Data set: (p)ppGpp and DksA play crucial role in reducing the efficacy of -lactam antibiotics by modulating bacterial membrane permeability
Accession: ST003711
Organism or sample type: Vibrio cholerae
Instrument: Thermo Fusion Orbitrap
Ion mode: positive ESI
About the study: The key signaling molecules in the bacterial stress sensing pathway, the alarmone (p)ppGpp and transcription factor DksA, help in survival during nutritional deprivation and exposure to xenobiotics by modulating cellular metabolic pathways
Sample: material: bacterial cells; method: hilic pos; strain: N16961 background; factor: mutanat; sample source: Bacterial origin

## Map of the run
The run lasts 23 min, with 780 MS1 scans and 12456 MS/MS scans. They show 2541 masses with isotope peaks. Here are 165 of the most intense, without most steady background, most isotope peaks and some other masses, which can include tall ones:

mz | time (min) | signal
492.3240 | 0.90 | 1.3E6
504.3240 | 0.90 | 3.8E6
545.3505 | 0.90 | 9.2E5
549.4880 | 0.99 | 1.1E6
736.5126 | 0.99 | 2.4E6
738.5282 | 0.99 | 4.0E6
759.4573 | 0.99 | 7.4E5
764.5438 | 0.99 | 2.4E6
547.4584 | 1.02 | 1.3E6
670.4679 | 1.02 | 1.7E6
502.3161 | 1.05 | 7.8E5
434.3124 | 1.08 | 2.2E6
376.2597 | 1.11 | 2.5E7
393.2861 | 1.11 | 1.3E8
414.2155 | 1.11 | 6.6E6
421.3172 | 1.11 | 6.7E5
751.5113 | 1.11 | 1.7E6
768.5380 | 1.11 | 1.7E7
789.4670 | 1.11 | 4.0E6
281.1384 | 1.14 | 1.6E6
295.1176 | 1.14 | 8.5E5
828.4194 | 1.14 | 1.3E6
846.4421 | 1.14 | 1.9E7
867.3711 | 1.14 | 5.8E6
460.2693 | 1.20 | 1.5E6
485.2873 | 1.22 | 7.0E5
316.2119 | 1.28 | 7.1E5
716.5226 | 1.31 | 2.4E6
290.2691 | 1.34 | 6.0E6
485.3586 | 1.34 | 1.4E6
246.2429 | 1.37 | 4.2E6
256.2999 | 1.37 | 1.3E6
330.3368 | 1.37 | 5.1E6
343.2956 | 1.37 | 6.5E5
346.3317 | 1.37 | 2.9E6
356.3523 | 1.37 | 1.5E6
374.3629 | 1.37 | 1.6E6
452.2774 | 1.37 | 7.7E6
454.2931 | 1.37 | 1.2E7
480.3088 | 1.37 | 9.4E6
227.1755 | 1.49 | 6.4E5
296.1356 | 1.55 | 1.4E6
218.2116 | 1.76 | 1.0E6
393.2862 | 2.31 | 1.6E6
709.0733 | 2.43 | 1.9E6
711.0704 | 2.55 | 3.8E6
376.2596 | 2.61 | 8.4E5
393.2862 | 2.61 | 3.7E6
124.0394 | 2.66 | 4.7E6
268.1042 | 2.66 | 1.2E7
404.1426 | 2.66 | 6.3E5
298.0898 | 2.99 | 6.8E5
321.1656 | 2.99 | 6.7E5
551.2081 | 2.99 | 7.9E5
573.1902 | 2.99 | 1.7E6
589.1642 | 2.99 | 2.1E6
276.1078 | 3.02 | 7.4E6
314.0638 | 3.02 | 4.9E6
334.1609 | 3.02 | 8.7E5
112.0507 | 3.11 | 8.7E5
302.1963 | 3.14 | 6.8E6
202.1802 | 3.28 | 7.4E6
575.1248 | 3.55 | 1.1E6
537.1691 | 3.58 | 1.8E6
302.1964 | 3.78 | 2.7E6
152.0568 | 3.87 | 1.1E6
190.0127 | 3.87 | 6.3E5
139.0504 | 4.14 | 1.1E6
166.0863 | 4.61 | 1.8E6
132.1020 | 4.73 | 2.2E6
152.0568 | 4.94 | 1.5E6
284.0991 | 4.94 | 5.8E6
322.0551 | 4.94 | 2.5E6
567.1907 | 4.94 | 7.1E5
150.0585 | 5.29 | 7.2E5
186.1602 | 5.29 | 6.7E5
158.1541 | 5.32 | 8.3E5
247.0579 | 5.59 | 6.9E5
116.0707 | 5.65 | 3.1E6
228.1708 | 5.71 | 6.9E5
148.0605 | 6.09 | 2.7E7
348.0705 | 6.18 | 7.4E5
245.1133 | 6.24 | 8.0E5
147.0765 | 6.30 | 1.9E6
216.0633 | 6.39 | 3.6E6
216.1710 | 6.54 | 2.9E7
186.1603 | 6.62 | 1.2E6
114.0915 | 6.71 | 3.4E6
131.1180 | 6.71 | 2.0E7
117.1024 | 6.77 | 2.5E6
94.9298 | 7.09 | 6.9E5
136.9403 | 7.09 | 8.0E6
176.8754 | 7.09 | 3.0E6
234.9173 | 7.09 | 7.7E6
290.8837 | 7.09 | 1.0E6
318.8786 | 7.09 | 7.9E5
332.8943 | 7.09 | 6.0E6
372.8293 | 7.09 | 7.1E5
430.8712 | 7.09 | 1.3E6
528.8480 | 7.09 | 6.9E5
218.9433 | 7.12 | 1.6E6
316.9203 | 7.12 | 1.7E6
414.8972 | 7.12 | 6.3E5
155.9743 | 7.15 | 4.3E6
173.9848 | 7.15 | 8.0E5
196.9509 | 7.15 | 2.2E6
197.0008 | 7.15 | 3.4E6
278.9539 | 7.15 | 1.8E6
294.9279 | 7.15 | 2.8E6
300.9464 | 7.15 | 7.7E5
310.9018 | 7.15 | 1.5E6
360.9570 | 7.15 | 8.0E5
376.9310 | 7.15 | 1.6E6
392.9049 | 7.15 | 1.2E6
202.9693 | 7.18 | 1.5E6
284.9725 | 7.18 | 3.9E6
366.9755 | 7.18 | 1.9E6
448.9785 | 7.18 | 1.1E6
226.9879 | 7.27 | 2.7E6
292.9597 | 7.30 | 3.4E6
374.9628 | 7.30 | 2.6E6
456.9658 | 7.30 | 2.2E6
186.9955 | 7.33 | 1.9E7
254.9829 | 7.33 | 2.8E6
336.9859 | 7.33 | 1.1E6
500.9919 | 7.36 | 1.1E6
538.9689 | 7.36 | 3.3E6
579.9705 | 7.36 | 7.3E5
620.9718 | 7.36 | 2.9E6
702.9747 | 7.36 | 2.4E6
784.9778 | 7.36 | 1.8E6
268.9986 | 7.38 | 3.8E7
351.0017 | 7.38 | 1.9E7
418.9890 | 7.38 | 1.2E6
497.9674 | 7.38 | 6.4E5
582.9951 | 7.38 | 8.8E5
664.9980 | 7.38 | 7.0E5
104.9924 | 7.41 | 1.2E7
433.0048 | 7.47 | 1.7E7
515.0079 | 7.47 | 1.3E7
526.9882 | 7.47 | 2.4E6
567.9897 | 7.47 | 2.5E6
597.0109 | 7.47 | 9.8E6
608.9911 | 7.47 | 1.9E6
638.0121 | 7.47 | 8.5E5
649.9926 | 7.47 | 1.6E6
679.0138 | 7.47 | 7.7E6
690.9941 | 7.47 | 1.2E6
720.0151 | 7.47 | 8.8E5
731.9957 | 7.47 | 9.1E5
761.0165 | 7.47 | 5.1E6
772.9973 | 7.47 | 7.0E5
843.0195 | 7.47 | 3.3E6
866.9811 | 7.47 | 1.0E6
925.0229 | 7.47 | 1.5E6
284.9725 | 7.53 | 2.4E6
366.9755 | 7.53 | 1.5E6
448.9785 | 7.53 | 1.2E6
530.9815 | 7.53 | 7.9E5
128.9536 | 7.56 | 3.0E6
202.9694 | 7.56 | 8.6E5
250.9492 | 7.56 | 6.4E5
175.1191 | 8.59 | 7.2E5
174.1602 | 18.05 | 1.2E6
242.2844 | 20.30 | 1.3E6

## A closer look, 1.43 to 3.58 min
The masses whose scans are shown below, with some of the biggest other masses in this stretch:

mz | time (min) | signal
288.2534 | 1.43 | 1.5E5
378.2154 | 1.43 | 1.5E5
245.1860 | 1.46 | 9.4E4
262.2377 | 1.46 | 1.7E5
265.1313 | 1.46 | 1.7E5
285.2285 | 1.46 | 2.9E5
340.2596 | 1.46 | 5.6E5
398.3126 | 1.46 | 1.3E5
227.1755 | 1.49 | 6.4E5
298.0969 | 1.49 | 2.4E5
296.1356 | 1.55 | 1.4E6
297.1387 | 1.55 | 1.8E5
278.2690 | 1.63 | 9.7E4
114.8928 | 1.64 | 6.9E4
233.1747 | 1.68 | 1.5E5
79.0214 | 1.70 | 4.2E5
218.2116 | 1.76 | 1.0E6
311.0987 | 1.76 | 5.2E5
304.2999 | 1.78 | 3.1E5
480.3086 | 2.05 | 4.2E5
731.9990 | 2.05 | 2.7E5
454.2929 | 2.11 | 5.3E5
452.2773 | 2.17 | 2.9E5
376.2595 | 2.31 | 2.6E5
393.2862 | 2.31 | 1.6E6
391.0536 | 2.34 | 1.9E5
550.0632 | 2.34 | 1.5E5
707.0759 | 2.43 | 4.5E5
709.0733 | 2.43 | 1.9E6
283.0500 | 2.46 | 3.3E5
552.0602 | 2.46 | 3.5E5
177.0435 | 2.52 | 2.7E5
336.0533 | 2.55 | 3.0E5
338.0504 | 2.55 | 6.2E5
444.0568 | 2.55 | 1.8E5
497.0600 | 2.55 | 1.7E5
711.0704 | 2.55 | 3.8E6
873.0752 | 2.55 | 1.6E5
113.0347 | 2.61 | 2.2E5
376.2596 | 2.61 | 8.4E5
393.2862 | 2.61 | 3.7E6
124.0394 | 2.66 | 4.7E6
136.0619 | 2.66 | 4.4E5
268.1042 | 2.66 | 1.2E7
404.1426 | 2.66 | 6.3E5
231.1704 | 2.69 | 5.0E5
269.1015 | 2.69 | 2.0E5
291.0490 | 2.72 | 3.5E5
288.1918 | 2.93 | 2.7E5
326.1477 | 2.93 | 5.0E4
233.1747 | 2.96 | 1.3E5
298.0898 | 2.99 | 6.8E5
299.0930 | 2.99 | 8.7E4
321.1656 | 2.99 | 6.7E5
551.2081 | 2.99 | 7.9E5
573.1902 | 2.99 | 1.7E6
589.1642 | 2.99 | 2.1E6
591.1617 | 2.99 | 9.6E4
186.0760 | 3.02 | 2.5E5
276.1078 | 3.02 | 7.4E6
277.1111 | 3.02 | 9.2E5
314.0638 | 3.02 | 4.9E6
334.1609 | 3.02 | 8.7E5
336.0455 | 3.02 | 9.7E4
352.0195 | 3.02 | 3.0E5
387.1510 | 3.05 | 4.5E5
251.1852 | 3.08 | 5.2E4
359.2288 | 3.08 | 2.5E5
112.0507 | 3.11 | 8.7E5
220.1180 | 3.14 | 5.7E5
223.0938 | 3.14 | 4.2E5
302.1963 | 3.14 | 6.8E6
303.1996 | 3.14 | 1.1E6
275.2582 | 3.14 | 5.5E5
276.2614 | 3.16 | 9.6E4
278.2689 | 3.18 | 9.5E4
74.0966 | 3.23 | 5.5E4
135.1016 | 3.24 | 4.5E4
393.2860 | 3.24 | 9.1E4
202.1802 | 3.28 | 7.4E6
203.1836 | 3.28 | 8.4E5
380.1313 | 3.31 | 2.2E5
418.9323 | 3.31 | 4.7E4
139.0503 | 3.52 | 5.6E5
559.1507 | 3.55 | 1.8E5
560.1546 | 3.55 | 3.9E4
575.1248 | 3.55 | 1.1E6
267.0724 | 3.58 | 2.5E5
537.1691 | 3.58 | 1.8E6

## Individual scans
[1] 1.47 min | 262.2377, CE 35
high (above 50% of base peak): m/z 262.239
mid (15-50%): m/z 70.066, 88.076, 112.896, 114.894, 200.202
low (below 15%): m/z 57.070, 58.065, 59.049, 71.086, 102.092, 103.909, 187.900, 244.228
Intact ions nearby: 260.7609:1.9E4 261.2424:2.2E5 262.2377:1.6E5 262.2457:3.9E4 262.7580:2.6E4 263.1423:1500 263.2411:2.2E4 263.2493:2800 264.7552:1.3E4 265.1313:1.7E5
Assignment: Tentatively 2-[2-(2-hydroxyethoxy)ethyl-octylamino]ethanol, CCCCCCCCN(CCO)CCOCCO (C14H31NO3, [M+H]+).
Assigned peaks:
m/z 57.070 C4H9+
m/z 58.065 C3H8N+
m/z 59.049 C3H7O+
m/z 70.066 C4H8N+
m/z 71.086 C5H11+
m/z 88.076 C4H10NO+
m/z 102.092 C5H12NO+
m/z 200.202 C12H26NO+ (loss of C2H6O2)
m/z 244.228 C14H30NO2+ (loss of H2O)
m/z 262.239 C14H32NO3+ (precursor)
Possible structures for C14H31NO3 [M+H]+ (probability):
2-[2-(2-hydroxyethoxy)ethyl-octylamino]ethanol, CCCCCCCCN(CCO)CCOCCO (0.68)
something else (0.32)

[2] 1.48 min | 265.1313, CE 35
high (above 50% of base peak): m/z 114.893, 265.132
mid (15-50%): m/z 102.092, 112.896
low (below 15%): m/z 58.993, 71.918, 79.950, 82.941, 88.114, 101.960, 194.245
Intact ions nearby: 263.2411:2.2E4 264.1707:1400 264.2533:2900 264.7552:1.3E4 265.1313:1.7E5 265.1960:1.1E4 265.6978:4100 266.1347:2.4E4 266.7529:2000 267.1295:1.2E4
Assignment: The ion is C12H22KN2O2+. Another ion of the same compound would help confirm this.

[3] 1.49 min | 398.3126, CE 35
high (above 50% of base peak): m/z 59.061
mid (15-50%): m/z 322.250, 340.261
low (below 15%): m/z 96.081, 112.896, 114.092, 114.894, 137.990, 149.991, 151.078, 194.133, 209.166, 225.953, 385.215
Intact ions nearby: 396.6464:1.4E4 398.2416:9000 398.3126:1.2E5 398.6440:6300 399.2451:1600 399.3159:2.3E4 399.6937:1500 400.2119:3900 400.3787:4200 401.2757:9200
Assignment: Best ion formula, uncertain: C20H40N5O3+. Another ion of the same compound would help confirm this.
Assigned peaks:
m/z 59.061 C2H7N2+
m/z 96.081 C6H10N+
m/z 114.092 C6H12NO+
m/z 209.166 C12H21N2O+
m/z 322.250 C18H32N3O2+ (loss of C2H8N2O)
m/z 340.261 C18H34N3O3+ (loss of C2H6N2)

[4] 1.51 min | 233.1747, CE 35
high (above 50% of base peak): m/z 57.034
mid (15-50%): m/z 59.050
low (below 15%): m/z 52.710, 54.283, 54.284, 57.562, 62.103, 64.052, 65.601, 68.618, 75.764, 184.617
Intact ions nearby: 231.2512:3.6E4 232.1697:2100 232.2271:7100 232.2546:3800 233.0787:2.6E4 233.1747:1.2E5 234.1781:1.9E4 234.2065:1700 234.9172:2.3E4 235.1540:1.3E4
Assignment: The ion is C12H25O4+.
Assigned peaks:
m/z 57.034 C3H5O+
m/z 59.050 C3H7O+
Possible structures (probability):
3-[3-(3-prop-2-enoxypropoxy)propoxy]propan-1-ol, C=CCOCCCOCCCOCCCO as [M+H]+ (0.07)
Tetrapropylene glycol, CC(O)COC(C)COC(C)COC(C)CO as [M+H-H2O]+ (0.04)
something else (0.89)

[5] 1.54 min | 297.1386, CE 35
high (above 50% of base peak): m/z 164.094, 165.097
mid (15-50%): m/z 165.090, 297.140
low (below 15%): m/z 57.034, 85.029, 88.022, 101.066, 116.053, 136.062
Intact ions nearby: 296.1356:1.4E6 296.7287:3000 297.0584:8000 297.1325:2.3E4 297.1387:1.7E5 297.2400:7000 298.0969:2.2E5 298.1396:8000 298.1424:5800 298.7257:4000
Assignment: Ion C12H18N5O4+, likely [M+H]+ of C12H17N5O4; structure open. What was isolated is the M+1 isotope of that ion.

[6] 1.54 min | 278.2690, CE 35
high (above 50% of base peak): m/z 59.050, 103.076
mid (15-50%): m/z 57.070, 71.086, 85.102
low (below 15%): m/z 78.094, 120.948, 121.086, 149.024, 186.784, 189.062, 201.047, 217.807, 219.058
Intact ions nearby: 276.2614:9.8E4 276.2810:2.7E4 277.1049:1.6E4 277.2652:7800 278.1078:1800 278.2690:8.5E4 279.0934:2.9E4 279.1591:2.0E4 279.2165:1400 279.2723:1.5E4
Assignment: [M+NH4]+ of C15H32O3; a weak lead is 1-[2-(2-methoxyethoxy)ethoxy]decane, CCCCCCCCCCOCCOCCOC or something close to it. Class: Organooxygen compounds.
Assigned peaks:
m/z 57.070 C4H9+
m/z 59.050 C3H7O+
m/z 71.086 C5H11+
m/z 85.102 C6H13+
m/z 103.076 C5H11O2+
m/z 121.086 C5H13O3+

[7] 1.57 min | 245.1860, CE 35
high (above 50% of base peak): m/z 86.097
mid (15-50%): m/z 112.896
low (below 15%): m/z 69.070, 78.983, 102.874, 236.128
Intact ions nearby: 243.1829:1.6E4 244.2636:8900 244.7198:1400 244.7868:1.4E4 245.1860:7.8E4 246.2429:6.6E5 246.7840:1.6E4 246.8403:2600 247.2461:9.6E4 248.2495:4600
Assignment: Best ion formula, uncertain: C12H25N2O3+. Class: Carboxylic acids and derivatives.
Assigned peaks:
m/z 69.070 C5H9+
m/z 86.097 C5H12N+
Possible structures for C12H24N2O3 [M+H]+ (probability):
H-Leu-Ile-OH, CCC(C)C(NC(=O)C(N)CC(C)C)C(=O)O (0.20)
Isoleucylisoleucine, CCC(C)C(N)C(=O)NC(C(=O)O)C(C)CC (0.09)
Leucylleucine, CC(C)CC(N)C(=O)NC(CC(C)C)C(=O)O (0.09)
H-Ile-Leu-OH, CCC(C)C(N)C(=O)NC(CC(C)C)C(=O)O (0.05)
something else (0.57)

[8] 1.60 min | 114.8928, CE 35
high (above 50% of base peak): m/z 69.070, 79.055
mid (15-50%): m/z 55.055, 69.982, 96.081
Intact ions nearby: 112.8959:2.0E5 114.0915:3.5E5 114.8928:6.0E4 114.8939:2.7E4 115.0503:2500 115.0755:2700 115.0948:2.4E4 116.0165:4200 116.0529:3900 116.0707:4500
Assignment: No confident formula. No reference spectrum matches.

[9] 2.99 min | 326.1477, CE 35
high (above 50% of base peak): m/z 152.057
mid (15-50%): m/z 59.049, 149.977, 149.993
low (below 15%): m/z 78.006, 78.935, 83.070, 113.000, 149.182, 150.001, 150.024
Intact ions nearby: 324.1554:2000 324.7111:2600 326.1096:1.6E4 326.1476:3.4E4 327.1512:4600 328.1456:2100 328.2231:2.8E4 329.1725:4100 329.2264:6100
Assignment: The ion is C13H25KN3O4+. Another ion of the same compound would help confirm this.

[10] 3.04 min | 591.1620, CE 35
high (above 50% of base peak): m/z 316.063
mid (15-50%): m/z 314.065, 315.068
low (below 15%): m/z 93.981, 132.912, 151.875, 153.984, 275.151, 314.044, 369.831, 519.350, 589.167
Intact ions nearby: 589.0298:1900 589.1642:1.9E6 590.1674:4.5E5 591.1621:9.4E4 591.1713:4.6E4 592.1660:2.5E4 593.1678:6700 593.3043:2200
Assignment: Ranked ion formulas (unconfirmed): C30H27N2O11+ 0.39; C31H31N2O6S2+ 0.08. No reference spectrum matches.

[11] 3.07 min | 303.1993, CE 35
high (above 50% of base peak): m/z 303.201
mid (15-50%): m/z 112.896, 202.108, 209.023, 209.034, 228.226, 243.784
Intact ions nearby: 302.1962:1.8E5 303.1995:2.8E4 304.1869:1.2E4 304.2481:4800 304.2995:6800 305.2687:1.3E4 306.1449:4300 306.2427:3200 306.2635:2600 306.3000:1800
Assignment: Best ion formula, uncertain: C15H28NO5+. What was isolated is the M+1 isotope of that ion.

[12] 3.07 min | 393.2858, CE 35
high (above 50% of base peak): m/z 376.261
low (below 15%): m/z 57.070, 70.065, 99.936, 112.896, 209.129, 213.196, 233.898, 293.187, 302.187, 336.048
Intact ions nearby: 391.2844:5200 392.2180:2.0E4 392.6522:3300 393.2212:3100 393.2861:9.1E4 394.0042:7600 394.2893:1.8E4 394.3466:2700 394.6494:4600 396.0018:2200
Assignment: [M+NH4]+ of C21H33N3O3; a weak lead is CC(C)(C)C(=O)Nc1cc(NC(=O)C(C)(C)C)cc(NC(=O)C(C)(C)C)c1 or something close to it. Class: Benzene and substituted derivatives.
Assigned peaks:
m/z 57.070 C4H9+
m/z 376.261 C21H34N3O3+ (loss of NH3)
Possible structures for C21H33N3O3 [M+NH4]+ (probability):
CC(C)(C)C(=O)Nc1cc(NC(=O)C(C)(C)C)cc(NC(=O)C(C)(C)C)c1 (0.36)
something else (0.64)

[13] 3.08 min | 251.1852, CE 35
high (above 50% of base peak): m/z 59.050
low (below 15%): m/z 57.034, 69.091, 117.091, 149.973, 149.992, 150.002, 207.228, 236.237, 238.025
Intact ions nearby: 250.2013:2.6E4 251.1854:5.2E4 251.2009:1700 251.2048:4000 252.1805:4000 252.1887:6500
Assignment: Tentatively Tetrapropylene glycol, CC(O)COC(C)COC(C)COC(C)CO (C12H26O5, [M+H]+). Class: Organooxygen compounds.
Assigned peaks:
m/z 57.034 C3H5O+
m/z 59.050 C3H7O+
m/z 117.091 C6H13O2+
Possible structures for C12H26O5 [M+H]+ (probability):
Tetrapropylene glycol, CC(O)COC(C)COC(C)COC(C)CO (0.51)
CC(O)COC(C)COCC(C)OCC(C)O (0.06)
1-[2-[2-(2-hydroxypropoxy)propoxy]propoxy]propan-2-ol, CC(O)COCC(C)OCC(C)OCC(C)O (0.05)
CC(O)COCC(C)OC(C)COCC(C)O (0.05)
3-[3-[3-(3-hydroxypropoxy)propoxy]propoxy]propan-1-ol, OCCCOCCCOCCCOCCCO (0.05)
something else (0.28)

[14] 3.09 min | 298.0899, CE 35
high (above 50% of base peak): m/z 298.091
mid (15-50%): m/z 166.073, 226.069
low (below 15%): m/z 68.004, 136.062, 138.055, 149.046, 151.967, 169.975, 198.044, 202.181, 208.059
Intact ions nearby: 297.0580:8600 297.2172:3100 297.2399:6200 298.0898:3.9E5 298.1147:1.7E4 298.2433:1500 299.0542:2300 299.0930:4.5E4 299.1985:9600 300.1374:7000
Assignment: Ion C11H17NNaO7+, likely [M+Na]+ of C11H17NO7; structure open. This scan alone may not settle the call.
Assigned peaks:
m/z 136.062 C4H10NO4+
m/z 138.055 C7H8NO2+
m/z 149.046 C5H9O5+
m/z 208.059 C8H11NNaO4+ (loss of C3H6O3)
m/z 226.069 C8H13NNaO5+ (loss of C3H4O2)
m/z 298.091 C11H17NNaO7+ (precursor)
Possible structures for C11H17NO7 [M+Na]+ (probability):
CC(O)=NC1C2OCC(O2)C(O)C1OC(C)C(=O)O (0.43)
CC(=O)NC1C2COC(O2)C(O)C1OC(C)C(=O)O (0.04)
something else (0.53)

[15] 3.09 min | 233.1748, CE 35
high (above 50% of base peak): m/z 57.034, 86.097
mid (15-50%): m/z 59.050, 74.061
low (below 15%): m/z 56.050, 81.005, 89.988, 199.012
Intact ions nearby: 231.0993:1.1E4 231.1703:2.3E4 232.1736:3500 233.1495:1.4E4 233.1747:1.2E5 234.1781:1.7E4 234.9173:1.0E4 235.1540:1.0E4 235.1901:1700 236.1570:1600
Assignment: No confident formula. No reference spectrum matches.

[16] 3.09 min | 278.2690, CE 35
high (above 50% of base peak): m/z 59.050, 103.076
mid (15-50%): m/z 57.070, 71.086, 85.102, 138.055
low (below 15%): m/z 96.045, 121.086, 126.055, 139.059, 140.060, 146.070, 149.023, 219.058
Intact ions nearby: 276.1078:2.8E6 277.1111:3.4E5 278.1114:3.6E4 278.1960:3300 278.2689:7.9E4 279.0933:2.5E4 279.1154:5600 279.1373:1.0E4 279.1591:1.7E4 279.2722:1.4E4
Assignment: [M+NH4]+ of C15H32O3; a weak lead is 1-[2-(2-methoxyethoxy)ethoxy]decane, CCCCCCCCCCOCCOCCOC or something close to it.
Assigned peaks:
m/z 57.070 C4H9+
m/z 59.050 C3H7O+
m/z 71.086 C5H11+
m/z 85.102 C6H13+
m/z 103.076 C5H11O2+
m/z 121.086 C5H13O3+

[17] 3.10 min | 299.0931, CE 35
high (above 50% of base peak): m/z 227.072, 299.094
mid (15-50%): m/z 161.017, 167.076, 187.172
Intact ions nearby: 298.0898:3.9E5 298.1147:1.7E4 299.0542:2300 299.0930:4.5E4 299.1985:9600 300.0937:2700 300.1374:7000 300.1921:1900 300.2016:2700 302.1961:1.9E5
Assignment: Best ion formula, uncertain: C11H17NNaO7+. What was isolated is the M+1 isotope of that ion.

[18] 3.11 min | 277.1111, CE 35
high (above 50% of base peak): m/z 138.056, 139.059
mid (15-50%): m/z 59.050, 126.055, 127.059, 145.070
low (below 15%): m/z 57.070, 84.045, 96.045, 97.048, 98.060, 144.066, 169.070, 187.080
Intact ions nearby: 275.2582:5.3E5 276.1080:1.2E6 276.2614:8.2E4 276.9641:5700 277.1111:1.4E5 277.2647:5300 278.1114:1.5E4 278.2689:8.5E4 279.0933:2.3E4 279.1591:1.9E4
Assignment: The ion is C11H18NO7+. What was isolated is the M+1 isotope of that ion.

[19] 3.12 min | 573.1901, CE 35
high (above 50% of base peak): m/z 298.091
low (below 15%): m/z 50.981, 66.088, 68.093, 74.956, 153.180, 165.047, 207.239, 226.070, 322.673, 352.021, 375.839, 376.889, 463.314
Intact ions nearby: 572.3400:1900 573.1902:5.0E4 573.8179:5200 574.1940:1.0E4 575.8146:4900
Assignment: Appears at about the same time as scan 14, and the two masses fit one molecule, C11H17NO7, as [M+Na]+ there and [2M+Na]+ here. The ion is then C22H34N2NaO14+.
Assigned peaks:
m/z 226.070 C8H13NNaO5+
m/z 298.091 C11H17NNaO7+

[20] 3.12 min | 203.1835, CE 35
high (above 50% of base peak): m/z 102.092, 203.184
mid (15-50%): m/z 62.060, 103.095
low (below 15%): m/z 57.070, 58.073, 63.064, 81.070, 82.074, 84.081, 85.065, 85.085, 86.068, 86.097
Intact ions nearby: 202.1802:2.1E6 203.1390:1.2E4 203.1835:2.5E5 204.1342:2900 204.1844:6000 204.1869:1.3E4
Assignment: The ion is C11H24NO2+. What was isolated is the M+1 isotope of that ion.

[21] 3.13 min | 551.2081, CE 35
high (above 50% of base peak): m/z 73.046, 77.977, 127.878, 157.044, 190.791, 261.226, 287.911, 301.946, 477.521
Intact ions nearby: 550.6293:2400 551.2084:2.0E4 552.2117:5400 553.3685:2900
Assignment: Comes out with scan 14, and together they fit one molecule, C11H17NO7, as [M+Na]+ there and [2M+H]+ here. So this ion is probably C22H35N2O14+.

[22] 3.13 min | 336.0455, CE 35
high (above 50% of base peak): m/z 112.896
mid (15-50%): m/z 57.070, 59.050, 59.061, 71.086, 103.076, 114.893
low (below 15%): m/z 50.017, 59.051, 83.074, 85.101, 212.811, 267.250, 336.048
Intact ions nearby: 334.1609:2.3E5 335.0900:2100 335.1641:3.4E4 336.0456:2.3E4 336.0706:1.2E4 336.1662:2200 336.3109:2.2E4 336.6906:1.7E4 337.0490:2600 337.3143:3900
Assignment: Best ion formula, uncertain: C11H16KNNaO7+. Another ion of the same compound would help confirm this. Much of the strong signal is not assigned to this ion. The spectrum may be mixed.

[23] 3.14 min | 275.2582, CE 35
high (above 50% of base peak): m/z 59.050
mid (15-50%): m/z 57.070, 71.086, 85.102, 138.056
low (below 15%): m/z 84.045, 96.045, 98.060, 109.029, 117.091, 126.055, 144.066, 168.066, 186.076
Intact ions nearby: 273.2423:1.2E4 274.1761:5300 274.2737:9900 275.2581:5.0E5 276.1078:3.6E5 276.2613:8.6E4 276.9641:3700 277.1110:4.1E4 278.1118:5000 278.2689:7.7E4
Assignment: Ion C16H35O3+, likely [M+H]+ of C16H34O3; structure open.
Assigned peaks:
m/z 57.070 C4H9+
m/z 59.050 C3H7O+
m/z 71.086 C5H11+
m/z 85.102 C6H13+
m/z 117.091 C6H13O2+
Possible structures for C16H34O3 [M+H]+ (probability):
1-(1-decoxypropan-2-yloxy)propan-2-ol, CCCCCCCCCCOCC(C)OCC(C)O (0.34)
2-(2-decoxypropoxy)propan-1-ol, CCCCCCCCCCOC(C)COC(C)CO (0.06)
something else (0.60)

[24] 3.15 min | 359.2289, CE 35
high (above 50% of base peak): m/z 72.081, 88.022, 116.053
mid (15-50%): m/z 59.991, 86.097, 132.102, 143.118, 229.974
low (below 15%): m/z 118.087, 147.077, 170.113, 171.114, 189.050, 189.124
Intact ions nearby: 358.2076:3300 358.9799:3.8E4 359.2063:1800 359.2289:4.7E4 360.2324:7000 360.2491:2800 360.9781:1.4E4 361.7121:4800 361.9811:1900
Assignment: Ion C16H31N4O5+, likely [M+H]+ of C16H30N4O5; structure open.

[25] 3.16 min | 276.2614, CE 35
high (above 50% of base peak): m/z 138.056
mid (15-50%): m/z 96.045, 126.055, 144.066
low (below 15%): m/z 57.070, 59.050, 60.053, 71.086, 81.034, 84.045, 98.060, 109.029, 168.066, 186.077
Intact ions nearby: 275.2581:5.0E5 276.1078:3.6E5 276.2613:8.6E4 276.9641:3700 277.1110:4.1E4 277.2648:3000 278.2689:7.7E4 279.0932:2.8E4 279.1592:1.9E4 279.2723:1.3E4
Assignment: Best ion formula, uncertain: C16H35O3+. What was isolated is the M+1 isotope of that ion. The spectrum may be mixed.

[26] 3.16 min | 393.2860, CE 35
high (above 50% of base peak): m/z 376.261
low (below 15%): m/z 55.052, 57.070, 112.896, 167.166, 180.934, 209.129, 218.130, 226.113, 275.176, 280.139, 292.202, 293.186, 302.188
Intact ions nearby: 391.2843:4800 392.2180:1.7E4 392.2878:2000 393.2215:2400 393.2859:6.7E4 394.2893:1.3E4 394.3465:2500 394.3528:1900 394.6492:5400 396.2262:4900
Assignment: [M+NH4]+ of C21H33N3O3; a weak lead is CC(C)(C)C(=O)Nc1cc(NC(=O)C(C)(C)C)cc(NC(=O)C(C)(C)C)c1 or something close to it. Class: Benzene and substituted derivatives.
Assigned peaks:
m/z 57.070 C4H9+
m/z 209.129 C11H17N2O2+
m/z 275.176 C16H23N2O2+
m/z 292.202 C16H26N3O2+
m/z 293.186 C16H25N2O3+
m/z 376.261 C21H34N3O3+ (loss of NH3)
Possible structures for C21H33N3O3 [M+NH4]+ (probability):
CC(C)(C)C(=O)Nc1cc(NC(=O)C(C)(C)C)cc(NC(=O)C(C)(C)C)c1 (0.36)
something else (0.64)

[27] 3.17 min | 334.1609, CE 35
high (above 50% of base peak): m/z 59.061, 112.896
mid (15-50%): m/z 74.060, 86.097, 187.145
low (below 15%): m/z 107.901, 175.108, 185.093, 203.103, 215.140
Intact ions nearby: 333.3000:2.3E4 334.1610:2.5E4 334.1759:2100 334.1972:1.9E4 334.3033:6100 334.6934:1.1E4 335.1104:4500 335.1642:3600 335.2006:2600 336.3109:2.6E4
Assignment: No confident formula. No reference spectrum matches. The spectrum may be mixed.

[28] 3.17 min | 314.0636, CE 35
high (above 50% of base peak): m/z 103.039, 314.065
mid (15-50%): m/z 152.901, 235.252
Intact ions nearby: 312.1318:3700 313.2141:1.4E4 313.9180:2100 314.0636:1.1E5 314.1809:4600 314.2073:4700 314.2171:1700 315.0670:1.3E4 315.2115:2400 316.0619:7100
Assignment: Appears at about the same time as scan 14, and the two masses fit one molecule, C11H17NO7, as [M+Na]+ there and [M+K]+ here. That would make the ion C11H17KNO7+.

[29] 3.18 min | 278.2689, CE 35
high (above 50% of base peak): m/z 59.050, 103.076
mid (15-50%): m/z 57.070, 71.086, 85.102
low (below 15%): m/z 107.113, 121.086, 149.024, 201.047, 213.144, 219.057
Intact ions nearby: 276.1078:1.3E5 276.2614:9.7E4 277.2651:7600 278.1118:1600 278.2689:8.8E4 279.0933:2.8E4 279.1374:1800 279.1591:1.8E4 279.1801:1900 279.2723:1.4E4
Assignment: [M+NH4]+ of C15H32O3; a weak lead is 1-[2-(2-methoxyethoxy)ethoxy]decane, CCCCCCCCCCOCCOCCOC or something close to it. Class: Organooxygen compounds.
Assigned peaks:
m/z 57.070 C4H9+
m/z 59.050 C3H7O+
m/z 71.086 C5H11+
m/z 85.102 C6H13+
m/z 103.076 C5H11O2+
m/z 121.086 C5H13O3+

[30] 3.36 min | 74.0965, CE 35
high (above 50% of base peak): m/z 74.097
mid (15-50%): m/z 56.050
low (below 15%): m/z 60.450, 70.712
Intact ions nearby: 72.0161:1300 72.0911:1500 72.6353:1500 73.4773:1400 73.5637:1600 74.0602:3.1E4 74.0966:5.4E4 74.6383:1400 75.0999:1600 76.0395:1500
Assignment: The ion is C4H12N+. This scan alone may not settle the call.

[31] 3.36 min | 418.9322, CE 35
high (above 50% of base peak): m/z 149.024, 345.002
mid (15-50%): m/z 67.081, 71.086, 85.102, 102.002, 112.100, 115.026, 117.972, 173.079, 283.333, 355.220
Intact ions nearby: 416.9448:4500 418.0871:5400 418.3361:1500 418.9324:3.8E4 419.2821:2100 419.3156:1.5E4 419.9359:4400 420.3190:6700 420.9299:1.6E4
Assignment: No confident formula. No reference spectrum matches.

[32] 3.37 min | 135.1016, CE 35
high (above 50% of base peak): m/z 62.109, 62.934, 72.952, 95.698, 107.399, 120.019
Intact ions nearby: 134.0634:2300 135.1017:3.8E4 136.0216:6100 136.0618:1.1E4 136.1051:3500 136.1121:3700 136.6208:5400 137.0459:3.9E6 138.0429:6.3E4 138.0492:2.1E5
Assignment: Best ion formula, uncertain: C6H15O3+. Much of the strong signal is not assigned to this ion.

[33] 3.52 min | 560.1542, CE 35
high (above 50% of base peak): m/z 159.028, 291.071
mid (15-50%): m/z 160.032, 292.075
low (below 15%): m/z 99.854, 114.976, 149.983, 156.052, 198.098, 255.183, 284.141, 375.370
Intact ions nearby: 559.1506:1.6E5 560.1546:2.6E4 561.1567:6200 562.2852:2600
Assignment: The ion is C20H24N8NaO10+. What was isolated is the M+1 isotope of that ion.

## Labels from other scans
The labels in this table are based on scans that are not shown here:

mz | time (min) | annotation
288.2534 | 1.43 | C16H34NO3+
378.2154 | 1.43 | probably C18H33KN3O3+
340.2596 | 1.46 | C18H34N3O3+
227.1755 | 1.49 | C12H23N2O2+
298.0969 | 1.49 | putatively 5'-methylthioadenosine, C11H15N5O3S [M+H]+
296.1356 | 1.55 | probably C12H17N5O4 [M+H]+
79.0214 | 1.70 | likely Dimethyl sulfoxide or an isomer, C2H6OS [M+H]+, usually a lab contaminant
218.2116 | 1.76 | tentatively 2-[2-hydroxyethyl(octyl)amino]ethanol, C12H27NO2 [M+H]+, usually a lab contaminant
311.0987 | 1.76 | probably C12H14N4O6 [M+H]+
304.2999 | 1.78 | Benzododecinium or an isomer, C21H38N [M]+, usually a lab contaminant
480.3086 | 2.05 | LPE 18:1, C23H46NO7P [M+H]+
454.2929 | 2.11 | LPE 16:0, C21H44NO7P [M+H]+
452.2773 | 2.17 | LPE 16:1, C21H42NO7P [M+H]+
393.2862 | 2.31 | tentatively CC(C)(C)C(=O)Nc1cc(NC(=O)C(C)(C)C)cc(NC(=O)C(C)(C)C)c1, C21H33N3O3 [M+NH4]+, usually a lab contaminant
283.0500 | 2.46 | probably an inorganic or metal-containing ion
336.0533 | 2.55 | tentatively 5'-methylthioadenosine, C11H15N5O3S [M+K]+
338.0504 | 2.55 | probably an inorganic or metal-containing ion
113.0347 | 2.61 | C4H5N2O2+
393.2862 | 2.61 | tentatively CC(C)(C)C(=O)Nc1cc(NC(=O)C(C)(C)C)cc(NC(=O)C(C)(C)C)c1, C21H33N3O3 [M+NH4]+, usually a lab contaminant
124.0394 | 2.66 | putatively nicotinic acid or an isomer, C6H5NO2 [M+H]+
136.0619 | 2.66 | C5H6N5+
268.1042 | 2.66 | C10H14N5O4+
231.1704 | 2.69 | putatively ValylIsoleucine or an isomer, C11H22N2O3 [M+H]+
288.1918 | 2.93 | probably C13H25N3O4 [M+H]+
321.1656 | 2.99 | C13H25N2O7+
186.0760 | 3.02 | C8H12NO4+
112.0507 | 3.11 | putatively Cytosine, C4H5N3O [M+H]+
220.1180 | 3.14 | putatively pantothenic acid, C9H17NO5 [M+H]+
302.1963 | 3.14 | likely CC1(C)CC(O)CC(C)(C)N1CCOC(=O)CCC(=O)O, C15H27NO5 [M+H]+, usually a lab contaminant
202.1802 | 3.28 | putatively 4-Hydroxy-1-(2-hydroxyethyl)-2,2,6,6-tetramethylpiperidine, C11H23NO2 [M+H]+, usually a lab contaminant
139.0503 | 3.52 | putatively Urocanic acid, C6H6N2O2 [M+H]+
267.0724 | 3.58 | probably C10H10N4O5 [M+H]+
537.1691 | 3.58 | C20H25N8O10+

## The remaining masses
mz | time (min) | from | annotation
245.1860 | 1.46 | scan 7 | tentatively C12H25N2O3+
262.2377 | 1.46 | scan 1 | tentatively 2-[2-(2-hydroxyethoxy)ethyl-octylamino]ethanol, C14H31NO3 [M+H]+, usually a lab contaminant
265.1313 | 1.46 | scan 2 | probably C12H22KN2O2+
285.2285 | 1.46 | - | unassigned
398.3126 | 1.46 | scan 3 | tentatively C20H40N5O3+
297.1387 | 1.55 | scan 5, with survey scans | probably an isotope peak of 296.1356
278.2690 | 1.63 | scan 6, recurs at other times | tentatively 1-[2-(2-methoxyethoxy)ethoxy]decane or an isomer, C15H32O3 [M+NH4]+, usually a lab contaminant (perhaps background, or a peak's tail)
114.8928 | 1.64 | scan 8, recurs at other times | unassigned (perhaps background, or a peak's tail)
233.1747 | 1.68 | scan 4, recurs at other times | C12H25O4+ (perhaps background, or a peak's tail)
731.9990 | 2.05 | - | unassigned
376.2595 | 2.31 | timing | probably [M+H]+ of the molecule that gives 393.2862 (C21H33N3O3), usually a lab contaminant
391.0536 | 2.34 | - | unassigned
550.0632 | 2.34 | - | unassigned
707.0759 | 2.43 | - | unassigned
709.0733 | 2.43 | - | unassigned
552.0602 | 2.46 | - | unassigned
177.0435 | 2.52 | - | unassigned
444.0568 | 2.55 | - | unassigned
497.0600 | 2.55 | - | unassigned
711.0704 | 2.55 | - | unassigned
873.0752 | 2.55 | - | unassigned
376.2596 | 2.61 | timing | probably [M+H]+ of the molecule that gives 393.2862 (C21H33N3O3), usually a lab contaminant
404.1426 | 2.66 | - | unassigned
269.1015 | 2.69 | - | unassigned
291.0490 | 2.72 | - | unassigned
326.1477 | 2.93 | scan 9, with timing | probably [M+K]+ of the molecule that gives 288.1918 (C13H25N3O4)
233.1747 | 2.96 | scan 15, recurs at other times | unassigned (perhaps background, or a peak's tail)
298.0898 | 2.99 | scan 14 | probably C11H17NO7 [M+Na]+
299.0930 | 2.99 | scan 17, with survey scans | probably an isotope peak of 298.0898
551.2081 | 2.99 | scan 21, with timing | probably [2M+H]+ of the molecule that gives 298.0898 (C11H17NO7)
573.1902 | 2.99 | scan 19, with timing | probably [2M+Na]+ of the molecule that gives 298.0898 (C11H17NO7)
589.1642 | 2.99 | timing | probably [2M+K]+ of the molecule that gives 298.0898 (C11H17NO7)
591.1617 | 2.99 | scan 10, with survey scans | probably an isotope peak of 589.1642
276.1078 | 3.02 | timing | probably [M+H]+ of the molecule that gives 298.0898 (C11H17NO7)
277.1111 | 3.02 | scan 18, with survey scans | probably an isotope peak of 276.1078
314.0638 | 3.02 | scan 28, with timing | probably [M+K]+ of the molecule that gives 298.0898 (C11H17NO7)
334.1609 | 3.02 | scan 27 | unassigned
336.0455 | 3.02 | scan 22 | tentatively C11H16KNNaO7+ (the spectrum may be mixed)
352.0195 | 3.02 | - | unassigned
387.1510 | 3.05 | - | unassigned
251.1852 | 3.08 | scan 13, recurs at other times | tentatively Tetrapropylene glycol, C12H26O5 [M+H]+, usually a lab contaminant (perhaps background, or a peak's tail)
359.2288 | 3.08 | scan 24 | probably C16H30N4O5 [M+H]+
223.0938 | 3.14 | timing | probably [2M+H]+ of the molecule that gives 112.0507 (putatively Cytosine)
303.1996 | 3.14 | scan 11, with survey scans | probably an isotope peak of 302.1963
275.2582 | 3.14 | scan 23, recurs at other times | probably C16H34O3 [M+H]+ (perhaps background, or a peak's tail)
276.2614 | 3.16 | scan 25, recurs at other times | perhaps an isotope peak of C16H35O3+ (perhaps background, or a peak's tail)
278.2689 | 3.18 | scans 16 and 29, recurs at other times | tentatively 1-[2-(2-methoxyethoxy)ethoxy]decane or an isomer, C15H32O3 [M+NH4]+, usually a lab contaminant (perhaps background, or a peak's tail)
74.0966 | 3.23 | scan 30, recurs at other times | probably C4H12N+ (perhaps background, or a peak's tail)
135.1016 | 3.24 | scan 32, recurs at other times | tentatively C6H15O3+ (the spectrum may be mixed) (perhaps background, or a peak's tail)
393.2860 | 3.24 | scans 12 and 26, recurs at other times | tentatively CC(C)(C)C(=O)Nc1cc(NC(=O)C(C)(C)C)cc(NC(=O)C(C)(C)C)c1 or an isomer, C21H33N3O3 [M+NH4]+, usually a lab contaminant (perhaps background, or a peak's tail)
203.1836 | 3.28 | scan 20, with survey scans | probably an isotope peak of 202.1802
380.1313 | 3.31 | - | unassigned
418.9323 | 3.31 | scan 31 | unassigned
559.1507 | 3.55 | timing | probably [M+Na]+ of the molecule that gives 537.1691 (C20H24N8O10)
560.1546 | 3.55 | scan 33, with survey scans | probably an isotope peak of 559.1507
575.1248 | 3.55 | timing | probably [M+K]+ of the molecule that gives 537.1691 (C20H24N8O10)

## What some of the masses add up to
- At 2.31 min, 2 masses probably come from one molecule, tentatively CC(C)(C)C(=O)Nc1cc(NC(=O)C(C)(C)C)cc(NC(=O)C(C)(C)C)c1 (C21H33N3O3), usually a lab contaminant: 393.2862 [M+NH4]+ and 376.2595 [M+H]+.
- At 2.61 min, 2 masses probably come from one molecule, tentatively CC(C)(C)C(=O)Nc1cc(NC(=O)C(C)(C)C)cc(NC(=O)C(C)(C)C)c1 (C21H33N3O3), usually a lab contaminant: 393.2862 [M+NH4]+ and 376.2596 [M+H]+.
- At 2.93 min, 2 masses probably come from one molecule, C13H25N3O4: 288.1918 [M+H]+ and 326.1477 [M+K]+.
- At 2.99 min, 6 masses probably come from one molecule, C11H17NO7: 298.0898 [M+Na]+, 276.1078 [M+H]+, 314.0638 [M+K]+, 551.2081 [2M+H]+, 573.1902 [2M+Na]+ and 589.1642 [2M+K]+.
- At 3.11 min, 2 masses probably come from one molecule, putatively Cytosine (C4H5N3O): 112.0507 [M+H]+ and 223.0938 [2M+H]+.
- At 3.58 min, 3 masses probably come from one molecule, C20H24N8O10: 537.1691 [M+H]+, 559.1507 [M+Na]+ and 575.1248 [M+K]+.